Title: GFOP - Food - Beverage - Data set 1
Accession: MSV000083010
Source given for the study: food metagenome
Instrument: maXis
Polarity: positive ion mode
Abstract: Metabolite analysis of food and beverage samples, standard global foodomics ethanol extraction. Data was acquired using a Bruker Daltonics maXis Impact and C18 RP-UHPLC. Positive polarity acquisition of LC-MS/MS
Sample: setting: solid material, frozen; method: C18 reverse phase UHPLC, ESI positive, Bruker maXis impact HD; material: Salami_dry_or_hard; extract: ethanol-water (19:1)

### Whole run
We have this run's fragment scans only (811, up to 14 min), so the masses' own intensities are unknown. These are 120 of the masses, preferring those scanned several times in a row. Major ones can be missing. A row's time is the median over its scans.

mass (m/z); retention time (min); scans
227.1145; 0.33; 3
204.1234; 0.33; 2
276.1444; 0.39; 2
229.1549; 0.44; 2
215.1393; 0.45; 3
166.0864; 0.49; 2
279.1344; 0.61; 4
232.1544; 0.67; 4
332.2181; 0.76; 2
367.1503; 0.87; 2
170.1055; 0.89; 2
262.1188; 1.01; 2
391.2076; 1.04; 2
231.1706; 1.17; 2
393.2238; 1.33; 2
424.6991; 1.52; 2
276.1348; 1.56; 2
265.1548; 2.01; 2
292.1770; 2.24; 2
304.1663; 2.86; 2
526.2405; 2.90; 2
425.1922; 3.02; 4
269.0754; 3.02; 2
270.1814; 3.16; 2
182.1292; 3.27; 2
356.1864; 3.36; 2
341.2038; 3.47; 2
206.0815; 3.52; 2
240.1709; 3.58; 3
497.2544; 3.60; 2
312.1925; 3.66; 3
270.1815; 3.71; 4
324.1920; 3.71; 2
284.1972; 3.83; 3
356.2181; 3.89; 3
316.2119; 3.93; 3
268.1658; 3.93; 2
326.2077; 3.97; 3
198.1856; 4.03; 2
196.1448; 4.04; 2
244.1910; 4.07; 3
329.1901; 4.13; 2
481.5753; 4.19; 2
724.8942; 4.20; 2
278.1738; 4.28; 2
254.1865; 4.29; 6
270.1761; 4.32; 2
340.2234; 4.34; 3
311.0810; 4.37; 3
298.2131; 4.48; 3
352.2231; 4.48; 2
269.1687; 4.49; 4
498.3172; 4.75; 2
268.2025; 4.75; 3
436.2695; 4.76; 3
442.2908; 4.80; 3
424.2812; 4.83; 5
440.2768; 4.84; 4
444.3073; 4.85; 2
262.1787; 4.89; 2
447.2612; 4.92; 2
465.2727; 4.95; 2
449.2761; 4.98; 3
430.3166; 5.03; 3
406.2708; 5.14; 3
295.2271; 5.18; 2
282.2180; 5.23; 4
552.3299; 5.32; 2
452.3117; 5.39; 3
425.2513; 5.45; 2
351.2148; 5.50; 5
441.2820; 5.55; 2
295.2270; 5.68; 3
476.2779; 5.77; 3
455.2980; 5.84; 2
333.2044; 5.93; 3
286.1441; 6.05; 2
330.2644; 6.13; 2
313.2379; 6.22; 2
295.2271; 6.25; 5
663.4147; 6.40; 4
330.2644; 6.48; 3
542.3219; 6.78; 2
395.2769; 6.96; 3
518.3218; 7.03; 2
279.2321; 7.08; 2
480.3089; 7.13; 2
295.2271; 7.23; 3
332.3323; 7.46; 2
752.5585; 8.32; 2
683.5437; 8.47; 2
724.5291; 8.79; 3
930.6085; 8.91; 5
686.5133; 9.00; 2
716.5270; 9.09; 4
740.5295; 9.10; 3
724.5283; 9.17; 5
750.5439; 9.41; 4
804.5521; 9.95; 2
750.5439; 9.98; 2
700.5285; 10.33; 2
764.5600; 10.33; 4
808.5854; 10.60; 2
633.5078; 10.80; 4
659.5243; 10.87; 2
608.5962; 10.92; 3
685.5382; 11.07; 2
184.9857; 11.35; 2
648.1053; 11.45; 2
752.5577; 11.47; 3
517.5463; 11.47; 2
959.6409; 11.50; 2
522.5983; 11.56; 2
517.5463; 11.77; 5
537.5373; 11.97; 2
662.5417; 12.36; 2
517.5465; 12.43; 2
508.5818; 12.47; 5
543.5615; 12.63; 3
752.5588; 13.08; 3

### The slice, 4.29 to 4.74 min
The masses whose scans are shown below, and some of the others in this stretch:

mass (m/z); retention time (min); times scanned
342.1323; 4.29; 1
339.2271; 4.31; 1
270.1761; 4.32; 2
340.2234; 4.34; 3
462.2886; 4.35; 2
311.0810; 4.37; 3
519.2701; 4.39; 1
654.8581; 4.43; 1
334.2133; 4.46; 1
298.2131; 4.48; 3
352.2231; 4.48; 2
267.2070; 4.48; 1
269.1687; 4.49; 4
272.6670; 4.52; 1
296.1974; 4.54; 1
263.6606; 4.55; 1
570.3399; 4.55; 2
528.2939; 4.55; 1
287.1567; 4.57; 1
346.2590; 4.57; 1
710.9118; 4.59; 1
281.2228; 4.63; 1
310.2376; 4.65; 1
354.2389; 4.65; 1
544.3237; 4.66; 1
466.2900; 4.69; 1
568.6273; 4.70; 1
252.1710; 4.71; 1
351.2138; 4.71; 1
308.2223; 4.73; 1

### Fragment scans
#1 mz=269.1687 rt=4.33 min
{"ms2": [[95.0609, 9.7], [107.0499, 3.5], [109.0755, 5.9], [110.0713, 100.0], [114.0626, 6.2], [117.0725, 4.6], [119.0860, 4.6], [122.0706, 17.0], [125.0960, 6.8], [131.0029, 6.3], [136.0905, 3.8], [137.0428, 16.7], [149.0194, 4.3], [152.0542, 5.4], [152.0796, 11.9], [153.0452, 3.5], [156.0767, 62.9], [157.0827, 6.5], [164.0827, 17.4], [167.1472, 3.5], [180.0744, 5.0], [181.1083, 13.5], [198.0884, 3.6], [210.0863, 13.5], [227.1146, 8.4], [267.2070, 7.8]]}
Low-mass fragments fit 125.0960 C8H13O+, 95.0609 C5H7N2+. Formula: undetermined. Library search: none.

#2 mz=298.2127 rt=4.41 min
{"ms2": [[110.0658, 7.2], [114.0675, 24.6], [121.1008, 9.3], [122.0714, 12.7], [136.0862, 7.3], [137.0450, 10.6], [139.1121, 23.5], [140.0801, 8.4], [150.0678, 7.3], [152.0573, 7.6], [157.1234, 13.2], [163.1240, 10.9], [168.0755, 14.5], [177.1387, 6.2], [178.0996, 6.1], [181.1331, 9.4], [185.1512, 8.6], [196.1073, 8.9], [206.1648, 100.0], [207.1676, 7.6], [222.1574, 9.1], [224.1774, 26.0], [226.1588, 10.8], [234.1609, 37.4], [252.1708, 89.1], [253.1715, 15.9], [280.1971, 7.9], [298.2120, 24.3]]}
Likely formula C15H27N3O3 ([M+H]+, ion C15H28N3O3+).
Peaks: 121.1008 = C9H13+ | 122.0714 = C6H8N3+ | 136.0862 = C7H10N3+ | 139.1121 = C9H15O+ | 157.1234 = C9H17O2+ | 163.1240 = C10H15N2+ | 177.1387 = C11H17N2+ | 181.1331 = C10H17N2O+ | 206.1648 = C12H20N3+ loss of C3H8O3 | 234.1609 = C13H20N3O+ | 252.1708 = C13H22N3O2+ loss of C2H6O | 298.2120 = C15H28N3O3+ precursor

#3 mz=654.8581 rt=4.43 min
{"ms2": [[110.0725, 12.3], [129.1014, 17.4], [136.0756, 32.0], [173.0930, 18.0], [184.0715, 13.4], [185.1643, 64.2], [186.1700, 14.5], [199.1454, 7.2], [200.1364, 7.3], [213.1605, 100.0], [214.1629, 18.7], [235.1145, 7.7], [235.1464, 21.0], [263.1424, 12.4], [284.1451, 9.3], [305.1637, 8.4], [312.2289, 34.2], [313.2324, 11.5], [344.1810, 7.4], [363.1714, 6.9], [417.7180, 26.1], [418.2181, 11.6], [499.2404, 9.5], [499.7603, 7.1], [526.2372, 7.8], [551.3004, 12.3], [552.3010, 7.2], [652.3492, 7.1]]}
Low-mass fragments fit 136.0756 C8H10NO+. Possible markers: 136.0756 (tyrosine immonium). Formula: undetermined. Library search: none.

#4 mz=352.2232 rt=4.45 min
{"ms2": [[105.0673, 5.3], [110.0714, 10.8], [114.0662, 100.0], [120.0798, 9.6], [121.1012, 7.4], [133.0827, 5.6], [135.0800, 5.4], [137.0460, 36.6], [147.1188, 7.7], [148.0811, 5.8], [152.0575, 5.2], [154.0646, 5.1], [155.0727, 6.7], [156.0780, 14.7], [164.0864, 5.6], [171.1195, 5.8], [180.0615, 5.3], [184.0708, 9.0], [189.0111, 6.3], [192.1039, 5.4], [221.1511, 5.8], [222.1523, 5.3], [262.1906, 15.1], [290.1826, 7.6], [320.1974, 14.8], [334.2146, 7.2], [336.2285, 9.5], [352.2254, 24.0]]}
Losses from the precursor: CH4O to 320.1974. Low-mass fragments fit 137.0460 C5H5N4O+, 121.1012 C9H13+, 114.0662 C4H8N3O+, 110.0714 C5H8N3+. Formula: undetermined. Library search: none.

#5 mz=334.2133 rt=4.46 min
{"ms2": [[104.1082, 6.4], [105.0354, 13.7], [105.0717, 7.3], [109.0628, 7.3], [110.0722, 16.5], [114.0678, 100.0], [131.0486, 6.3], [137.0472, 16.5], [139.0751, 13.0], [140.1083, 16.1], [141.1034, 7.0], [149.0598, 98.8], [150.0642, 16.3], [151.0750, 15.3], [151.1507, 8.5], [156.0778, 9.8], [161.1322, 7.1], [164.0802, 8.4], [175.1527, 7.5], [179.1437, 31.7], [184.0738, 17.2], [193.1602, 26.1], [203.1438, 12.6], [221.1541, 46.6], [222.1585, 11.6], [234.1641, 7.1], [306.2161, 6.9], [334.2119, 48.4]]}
Low-mass fragments fit 161.1322 C12H17+. Ranked ion formulas (unconfirmed): C18H28N3O3+, score 0.09. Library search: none.

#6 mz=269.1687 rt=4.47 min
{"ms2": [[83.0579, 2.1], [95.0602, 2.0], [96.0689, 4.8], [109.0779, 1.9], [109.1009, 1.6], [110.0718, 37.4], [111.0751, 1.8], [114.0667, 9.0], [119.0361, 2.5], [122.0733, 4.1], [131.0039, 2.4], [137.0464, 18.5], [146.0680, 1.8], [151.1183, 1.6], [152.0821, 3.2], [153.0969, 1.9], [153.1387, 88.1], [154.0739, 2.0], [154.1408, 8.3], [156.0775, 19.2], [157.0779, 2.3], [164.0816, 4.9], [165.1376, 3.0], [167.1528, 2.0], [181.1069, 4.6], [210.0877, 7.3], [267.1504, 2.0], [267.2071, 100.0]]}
Low-mass fragments fit 153.1387 C9H17N2+, 114.0667 C4H8N3O+. Formula: undetermined. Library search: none.

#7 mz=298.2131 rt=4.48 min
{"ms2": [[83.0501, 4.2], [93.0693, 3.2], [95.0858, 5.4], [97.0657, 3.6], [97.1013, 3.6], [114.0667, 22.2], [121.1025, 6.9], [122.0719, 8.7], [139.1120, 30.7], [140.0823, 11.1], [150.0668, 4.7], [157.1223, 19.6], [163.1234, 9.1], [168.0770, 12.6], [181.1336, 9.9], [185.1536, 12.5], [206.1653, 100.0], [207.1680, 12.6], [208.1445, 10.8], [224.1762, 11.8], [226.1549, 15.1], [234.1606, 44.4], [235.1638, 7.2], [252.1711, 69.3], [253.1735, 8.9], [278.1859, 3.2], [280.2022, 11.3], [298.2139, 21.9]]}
Likely formula C15H27N3O3 ([M+H]+, ion C15H28N3O3+).
Peaks: 83.0501 = C5H7O+ | 95.0858 = C7H11+ | 114.0667 = C4H8N3O+ | 122.0719 = C6H8N3+ | 139.1120 = C9H15O+ | 140.0823 = C6H10N3O+ | 150.0668 = C7H8N3O+ | 157.1223 = C9H17O2+ | 163.1234 = C10H15N2+ | 168.0770 = C7H10N3O2+ | 181.1336 = C10H17N2O+ | 185.1536 = C11H21O2+ | 206.1653 = C12H20N3+ loss of C3H8O3 | 208.1445 = C11H18N3O+ loss of C4H10O2 | 224.1762 = C12H22N3O+ loss of C3H6O2 | 226.1549 = C11H20N3O2+ loss of C4H8O | 234.1606 = C13H20N3O+ | 252.1711 = C13H22N3O2+ loss of C2H6O | 280.2022 = C15H26N3O2+ loss of H2O | 298.2139 = C15H28N3O3+ precursor

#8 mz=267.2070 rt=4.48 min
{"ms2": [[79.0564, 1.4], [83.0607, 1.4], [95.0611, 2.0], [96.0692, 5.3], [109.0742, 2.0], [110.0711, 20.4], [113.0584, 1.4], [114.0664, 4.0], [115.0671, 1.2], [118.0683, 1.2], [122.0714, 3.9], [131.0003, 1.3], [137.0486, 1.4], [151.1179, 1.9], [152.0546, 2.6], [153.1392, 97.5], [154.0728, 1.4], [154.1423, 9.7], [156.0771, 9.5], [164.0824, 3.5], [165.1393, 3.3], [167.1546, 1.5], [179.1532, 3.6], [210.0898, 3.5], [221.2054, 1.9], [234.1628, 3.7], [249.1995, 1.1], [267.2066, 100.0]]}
Low-mass fragments fit 153.1392 C9H17N2+. Ranked ion formulas (unconfirmed): C15H27N2O2+, score 0.39. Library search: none.

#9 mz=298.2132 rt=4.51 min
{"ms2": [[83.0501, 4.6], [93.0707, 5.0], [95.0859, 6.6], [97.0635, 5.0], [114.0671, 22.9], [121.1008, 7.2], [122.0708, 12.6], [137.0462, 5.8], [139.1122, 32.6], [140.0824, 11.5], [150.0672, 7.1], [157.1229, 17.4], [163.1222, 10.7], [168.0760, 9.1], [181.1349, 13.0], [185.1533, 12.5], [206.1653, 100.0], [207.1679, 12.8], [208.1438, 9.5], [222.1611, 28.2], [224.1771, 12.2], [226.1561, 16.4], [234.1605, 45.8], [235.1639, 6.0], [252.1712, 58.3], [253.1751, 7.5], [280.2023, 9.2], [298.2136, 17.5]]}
Likely formula C15H27N3O3 ([M+H]+, ion C15H28N3O3+).
Peaks: 83.0501 = C5H7O+ | 93.0707 = C7H9+ | 95.0859 = C7H11+ | 114.0671 = C4H8N3O+ | 121.1008 = C9H13+ | 122.0708 = C6H8N3+ | 139.1122 = C9H15O+ | 140.0824 = C6H10N3O+ | 150.0672 = C7H8N3O+ | 157.1229 = C9H17O2+ | 185.1533 = C11H21O2+ | 206.1653 = C12H20N3+ loss of C3H8O3 | 208.1438 = C11H18N3O+ loss of C4H10O2 | 222.1611 = C12H20N3O+ loss of C3H8O2 | 226.1561 = C11H20N3O2+ loss of C4H8O | 234.1605 = C13H20N3O+ | 252.1712 = C13H22N3O2+ loss of C2H6O | 280.2023 = C15H26N3O2+ loss of H2O | 298.2136 = C15H28N3O3+ precursor

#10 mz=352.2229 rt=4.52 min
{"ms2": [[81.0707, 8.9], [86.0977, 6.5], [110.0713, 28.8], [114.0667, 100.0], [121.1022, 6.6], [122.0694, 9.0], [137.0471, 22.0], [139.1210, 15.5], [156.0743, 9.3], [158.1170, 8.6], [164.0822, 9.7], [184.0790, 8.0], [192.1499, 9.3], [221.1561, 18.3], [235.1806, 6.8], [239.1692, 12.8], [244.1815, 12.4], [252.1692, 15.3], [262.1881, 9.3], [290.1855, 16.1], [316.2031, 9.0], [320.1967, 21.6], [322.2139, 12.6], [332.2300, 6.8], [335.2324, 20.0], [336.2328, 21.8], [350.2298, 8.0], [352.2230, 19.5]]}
Losses from the precursor: CH4O to 320.1967. Low-mass fragments fit 114.0667 C4H8N3O+, 110.0713 C5H8N3+. Possible markers: 110.0713 (histidine immonium). Ranked ion formulas (unconfirmed): C18H30N3O4+, score 0.11. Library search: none.

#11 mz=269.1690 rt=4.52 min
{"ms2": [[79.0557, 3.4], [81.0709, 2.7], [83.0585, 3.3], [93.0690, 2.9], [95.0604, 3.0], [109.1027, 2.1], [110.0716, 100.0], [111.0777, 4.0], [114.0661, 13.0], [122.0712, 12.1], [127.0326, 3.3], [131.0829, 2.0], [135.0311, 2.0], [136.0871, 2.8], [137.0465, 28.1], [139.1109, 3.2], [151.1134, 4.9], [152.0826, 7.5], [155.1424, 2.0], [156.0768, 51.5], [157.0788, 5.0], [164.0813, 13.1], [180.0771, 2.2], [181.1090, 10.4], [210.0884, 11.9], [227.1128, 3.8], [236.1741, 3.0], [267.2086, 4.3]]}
Low-mass fragments fit 114.0661 C4H8N3O+. Formula: undetermined. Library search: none.

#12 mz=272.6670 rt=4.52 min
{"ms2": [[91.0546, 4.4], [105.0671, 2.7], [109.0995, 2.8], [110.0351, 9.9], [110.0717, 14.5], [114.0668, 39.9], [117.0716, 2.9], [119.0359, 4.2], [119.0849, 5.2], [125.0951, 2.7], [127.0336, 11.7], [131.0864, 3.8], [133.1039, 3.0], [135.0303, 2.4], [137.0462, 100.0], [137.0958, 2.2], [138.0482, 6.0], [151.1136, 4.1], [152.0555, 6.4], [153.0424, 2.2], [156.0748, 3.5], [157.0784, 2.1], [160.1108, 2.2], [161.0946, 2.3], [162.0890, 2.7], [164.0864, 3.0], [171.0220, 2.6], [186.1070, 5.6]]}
Formula: undetermined. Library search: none.

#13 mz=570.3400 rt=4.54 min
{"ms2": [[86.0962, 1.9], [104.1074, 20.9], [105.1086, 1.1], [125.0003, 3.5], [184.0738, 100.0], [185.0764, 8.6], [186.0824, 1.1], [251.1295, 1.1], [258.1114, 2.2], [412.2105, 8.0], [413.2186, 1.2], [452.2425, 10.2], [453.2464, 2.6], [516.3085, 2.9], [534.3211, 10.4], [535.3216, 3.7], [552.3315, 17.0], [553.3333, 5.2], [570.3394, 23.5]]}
A weak lead: LPC 18:1;O3, C26H52NO10P, [M+H]+.
Peaks: 104.1074 = C5H14NO+ | 184.0738 = C5H15NO4P+ | 412.2105 = C17H35NO8P+ | 452.2425 = C20H39NO8P+ | 534.3211 = C26H49NO8P+ loss of 2 H2O | 552.3315 = C26H51NO9P+ loss of H2O | 570.3394 = C26H53NO10P+ precursor

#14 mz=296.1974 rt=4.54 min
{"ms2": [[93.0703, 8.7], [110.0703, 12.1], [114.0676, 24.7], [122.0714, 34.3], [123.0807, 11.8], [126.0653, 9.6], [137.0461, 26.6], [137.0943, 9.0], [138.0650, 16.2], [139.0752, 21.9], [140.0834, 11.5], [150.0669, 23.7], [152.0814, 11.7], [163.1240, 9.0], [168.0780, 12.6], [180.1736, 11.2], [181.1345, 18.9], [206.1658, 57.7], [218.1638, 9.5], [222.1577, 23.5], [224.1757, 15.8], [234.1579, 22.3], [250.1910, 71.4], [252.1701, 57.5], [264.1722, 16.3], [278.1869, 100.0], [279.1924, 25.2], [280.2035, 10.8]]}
Likely formula C15H25N3O3 ([M+H]+, ion C15H26N3O3+).
Peaks: 93.0703 = C7H9+ | 122.0714 = C6H8N3+ | 123.0807 = C8H11O+ | 139.0752 = C8H11O2+ | 150.0669 = C7H8N3O+ | 152.0814 = C7H10N3O+ | 163.1240 = C10H15N2+ | 181.1345 = C10H17N2O+ | 206.1658 = C12H20N3+ loss of C3H6O3 | 224.1757 = C12H22N3O+ loss of C3H4O2 | 250.1910 = C14H24N3O+ loss of CH2O2 | 252.1701 = C13H22N3O2+ loss of C2H4O | 278.1869 = C15H24N3O2+ loss of H2O

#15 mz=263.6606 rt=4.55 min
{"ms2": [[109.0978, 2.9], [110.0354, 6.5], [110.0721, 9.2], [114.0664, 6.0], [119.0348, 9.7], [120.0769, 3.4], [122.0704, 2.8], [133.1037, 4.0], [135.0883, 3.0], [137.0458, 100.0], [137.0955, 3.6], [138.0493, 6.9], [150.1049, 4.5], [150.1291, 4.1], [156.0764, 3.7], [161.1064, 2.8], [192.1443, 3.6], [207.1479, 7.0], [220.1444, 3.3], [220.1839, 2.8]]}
Formula: undetermined. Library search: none.

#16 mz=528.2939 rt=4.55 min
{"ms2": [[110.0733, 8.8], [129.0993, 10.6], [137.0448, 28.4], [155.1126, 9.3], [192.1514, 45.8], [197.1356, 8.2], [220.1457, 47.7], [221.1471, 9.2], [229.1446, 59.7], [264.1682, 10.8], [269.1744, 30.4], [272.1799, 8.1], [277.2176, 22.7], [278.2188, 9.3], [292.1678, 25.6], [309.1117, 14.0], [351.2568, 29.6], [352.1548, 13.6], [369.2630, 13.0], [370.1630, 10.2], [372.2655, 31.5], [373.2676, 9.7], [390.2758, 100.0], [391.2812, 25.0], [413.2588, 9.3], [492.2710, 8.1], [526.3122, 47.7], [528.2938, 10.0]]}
Formula: undetermined. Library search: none.

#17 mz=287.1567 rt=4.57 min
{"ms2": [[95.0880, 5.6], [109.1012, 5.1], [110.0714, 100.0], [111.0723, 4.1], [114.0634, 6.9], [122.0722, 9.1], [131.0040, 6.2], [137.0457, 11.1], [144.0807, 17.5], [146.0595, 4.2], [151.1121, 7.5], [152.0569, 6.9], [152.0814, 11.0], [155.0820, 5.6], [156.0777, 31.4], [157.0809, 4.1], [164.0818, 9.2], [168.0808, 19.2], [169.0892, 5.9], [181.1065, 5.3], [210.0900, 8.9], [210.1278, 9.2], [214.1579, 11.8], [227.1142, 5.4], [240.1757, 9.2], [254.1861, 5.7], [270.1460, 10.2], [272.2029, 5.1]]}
Low-mass fragments fit 144.0807 C10H10N+, 109.1012 C8H13+. Formula: undetermined. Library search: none.

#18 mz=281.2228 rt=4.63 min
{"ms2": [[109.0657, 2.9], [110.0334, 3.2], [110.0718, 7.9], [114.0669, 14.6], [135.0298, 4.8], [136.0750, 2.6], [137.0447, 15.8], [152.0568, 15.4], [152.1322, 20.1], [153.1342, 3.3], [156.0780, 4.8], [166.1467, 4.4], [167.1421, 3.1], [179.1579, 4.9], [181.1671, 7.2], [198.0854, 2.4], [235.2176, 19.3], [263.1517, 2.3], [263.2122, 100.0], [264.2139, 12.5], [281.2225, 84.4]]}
Losses from the precursor: H2O to 263.2122, CH2O2 to 235.2176. Ranked ion formulas (unconfirmed): C16H29N2O2+, score 0.61. The first would be C16H28N2O2 as [M+H]+. Assuming C16H29N2O2+: assigned ions: 263.2122 C16H27N2O+, 235.2176 C15H27N2+. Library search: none.

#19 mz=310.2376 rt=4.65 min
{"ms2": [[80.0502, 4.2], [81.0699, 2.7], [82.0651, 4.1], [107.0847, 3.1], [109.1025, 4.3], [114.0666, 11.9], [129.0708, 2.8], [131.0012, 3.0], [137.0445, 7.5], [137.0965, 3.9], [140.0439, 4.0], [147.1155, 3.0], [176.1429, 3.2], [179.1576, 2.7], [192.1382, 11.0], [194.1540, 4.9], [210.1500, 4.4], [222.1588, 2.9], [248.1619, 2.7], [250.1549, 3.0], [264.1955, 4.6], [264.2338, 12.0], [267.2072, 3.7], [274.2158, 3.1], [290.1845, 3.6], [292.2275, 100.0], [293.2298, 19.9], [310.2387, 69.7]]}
Ion formula C18H32NO3+; adduct and structure open.
Peaks: 80.0502 = C5H6N+ | 82.0651 = C5H8N+ | 192.1382 = C12H18NO+ | 194.1540 = C12H20NO+ | 210.1500 = C12H20NO2+ | 264.1955 = C16H26NO2+ loss of C2H6O | 292.2275 = C18H30NO2+ loss of H2O | 310.2387 = C18H32NO3+ precursor

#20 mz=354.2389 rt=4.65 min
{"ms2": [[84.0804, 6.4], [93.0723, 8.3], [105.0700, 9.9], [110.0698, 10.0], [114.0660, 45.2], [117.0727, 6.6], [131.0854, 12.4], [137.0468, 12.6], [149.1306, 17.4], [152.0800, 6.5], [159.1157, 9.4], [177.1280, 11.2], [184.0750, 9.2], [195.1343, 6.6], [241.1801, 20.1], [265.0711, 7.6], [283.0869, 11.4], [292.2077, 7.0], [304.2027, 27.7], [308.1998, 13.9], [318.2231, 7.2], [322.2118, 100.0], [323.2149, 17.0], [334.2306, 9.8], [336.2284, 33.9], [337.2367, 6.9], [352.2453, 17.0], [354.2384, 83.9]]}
Likely formula C18H31N3O4 ([M+H]+, ion C18H32N3O4+).

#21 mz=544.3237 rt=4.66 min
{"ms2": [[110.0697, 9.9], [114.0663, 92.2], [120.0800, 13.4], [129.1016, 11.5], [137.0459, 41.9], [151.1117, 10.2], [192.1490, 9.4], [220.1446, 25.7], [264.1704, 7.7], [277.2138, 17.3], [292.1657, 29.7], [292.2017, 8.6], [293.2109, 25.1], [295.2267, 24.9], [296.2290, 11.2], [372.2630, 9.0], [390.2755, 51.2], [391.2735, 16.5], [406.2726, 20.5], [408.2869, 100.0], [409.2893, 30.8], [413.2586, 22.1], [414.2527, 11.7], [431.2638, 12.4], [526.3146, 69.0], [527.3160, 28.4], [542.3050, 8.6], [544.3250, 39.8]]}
Losses from the precursor: H2O to 526.3146. Low-mass fragments fit 151.1117 C10H15O+, 137.0459 C5H5N4O+, 114.0663 C4H8N3O+. Formula: undetermined. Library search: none.

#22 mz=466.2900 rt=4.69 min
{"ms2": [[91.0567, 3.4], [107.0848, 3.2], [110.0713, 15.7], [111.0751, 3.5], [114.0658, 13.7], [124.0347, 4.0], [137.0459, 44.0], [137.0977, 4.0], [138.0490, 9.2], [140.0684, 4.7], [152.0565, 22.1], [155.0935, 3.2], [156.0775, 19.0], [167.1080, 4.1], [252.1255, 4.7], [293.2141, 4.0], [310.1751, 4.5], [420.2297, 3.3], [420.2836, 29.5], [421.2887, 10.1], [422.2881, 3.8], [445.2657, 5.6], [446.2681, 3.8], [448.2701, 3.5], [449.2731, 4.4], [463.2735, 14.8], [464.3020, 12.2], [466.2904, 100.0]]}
Low-mass fragments fit 156.0775 C6H10N3O2+, 137.0459 C5H5N4O+, 110.0713 C5H8N3+. Possible markers: 110.0713 (histidine immonium). Formula: undetermined. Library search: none.

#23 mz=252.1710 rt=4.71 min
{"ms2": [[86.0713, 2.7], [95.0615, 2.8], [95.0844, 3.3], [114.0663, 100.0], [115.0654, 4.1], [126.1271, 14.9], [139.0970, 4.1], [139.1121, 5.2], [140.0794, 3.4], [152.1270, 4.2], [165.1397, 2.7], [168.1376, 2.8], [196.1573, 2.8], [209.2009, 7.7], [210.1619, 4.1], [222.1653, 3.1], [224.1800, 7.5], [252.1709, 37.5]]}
Low-mass fragments fit 139.1121 C9H15O+, 114.0663 C4H8N3O+. Ranked ion formulas (unconfirmed): C13H22N3O2+, score 0.17. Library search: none.

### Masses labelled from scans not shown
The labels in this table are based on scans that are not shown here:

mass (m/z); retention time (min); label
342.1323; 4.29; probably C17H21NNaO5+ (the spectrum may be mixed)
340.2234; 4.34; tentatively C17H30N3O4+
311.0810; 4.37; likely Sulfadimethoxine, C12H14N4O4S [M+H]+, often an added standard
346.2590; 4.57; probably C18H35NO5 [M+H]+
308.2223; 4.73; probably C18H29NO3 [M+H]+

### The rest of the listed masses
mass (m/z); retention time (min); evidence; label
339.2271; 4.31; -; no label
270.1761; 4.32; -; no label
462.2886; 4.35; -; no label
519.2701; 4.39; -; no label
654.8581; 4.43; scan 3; no label
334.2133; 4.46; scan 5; no label
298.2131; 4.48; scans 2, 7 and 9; probably C15H27N3O3 [M+H]+
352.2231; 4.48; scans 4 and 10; no label
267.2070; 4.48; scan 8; no label
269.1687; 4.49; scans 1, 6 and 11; no label
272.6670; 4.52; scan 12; no label
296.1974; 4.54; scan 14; probably C15H25N3O3 [M+H]+
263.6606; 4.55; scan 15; no label
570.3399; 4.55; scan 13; tentatively LPC 18:1;O3, C26H52NO10P [M+H]+
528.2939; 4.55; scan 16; no label
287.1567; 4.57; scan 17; no label
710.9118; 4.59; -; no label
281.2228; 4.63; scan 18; no label
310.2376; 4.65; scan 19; C18H32NO3+
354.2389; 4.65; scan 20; probably C18H31N3O4 [M+H]+
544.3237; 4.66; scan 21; no label
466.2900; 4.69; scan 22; no label
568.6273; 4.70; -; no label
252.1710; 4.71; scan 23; no label
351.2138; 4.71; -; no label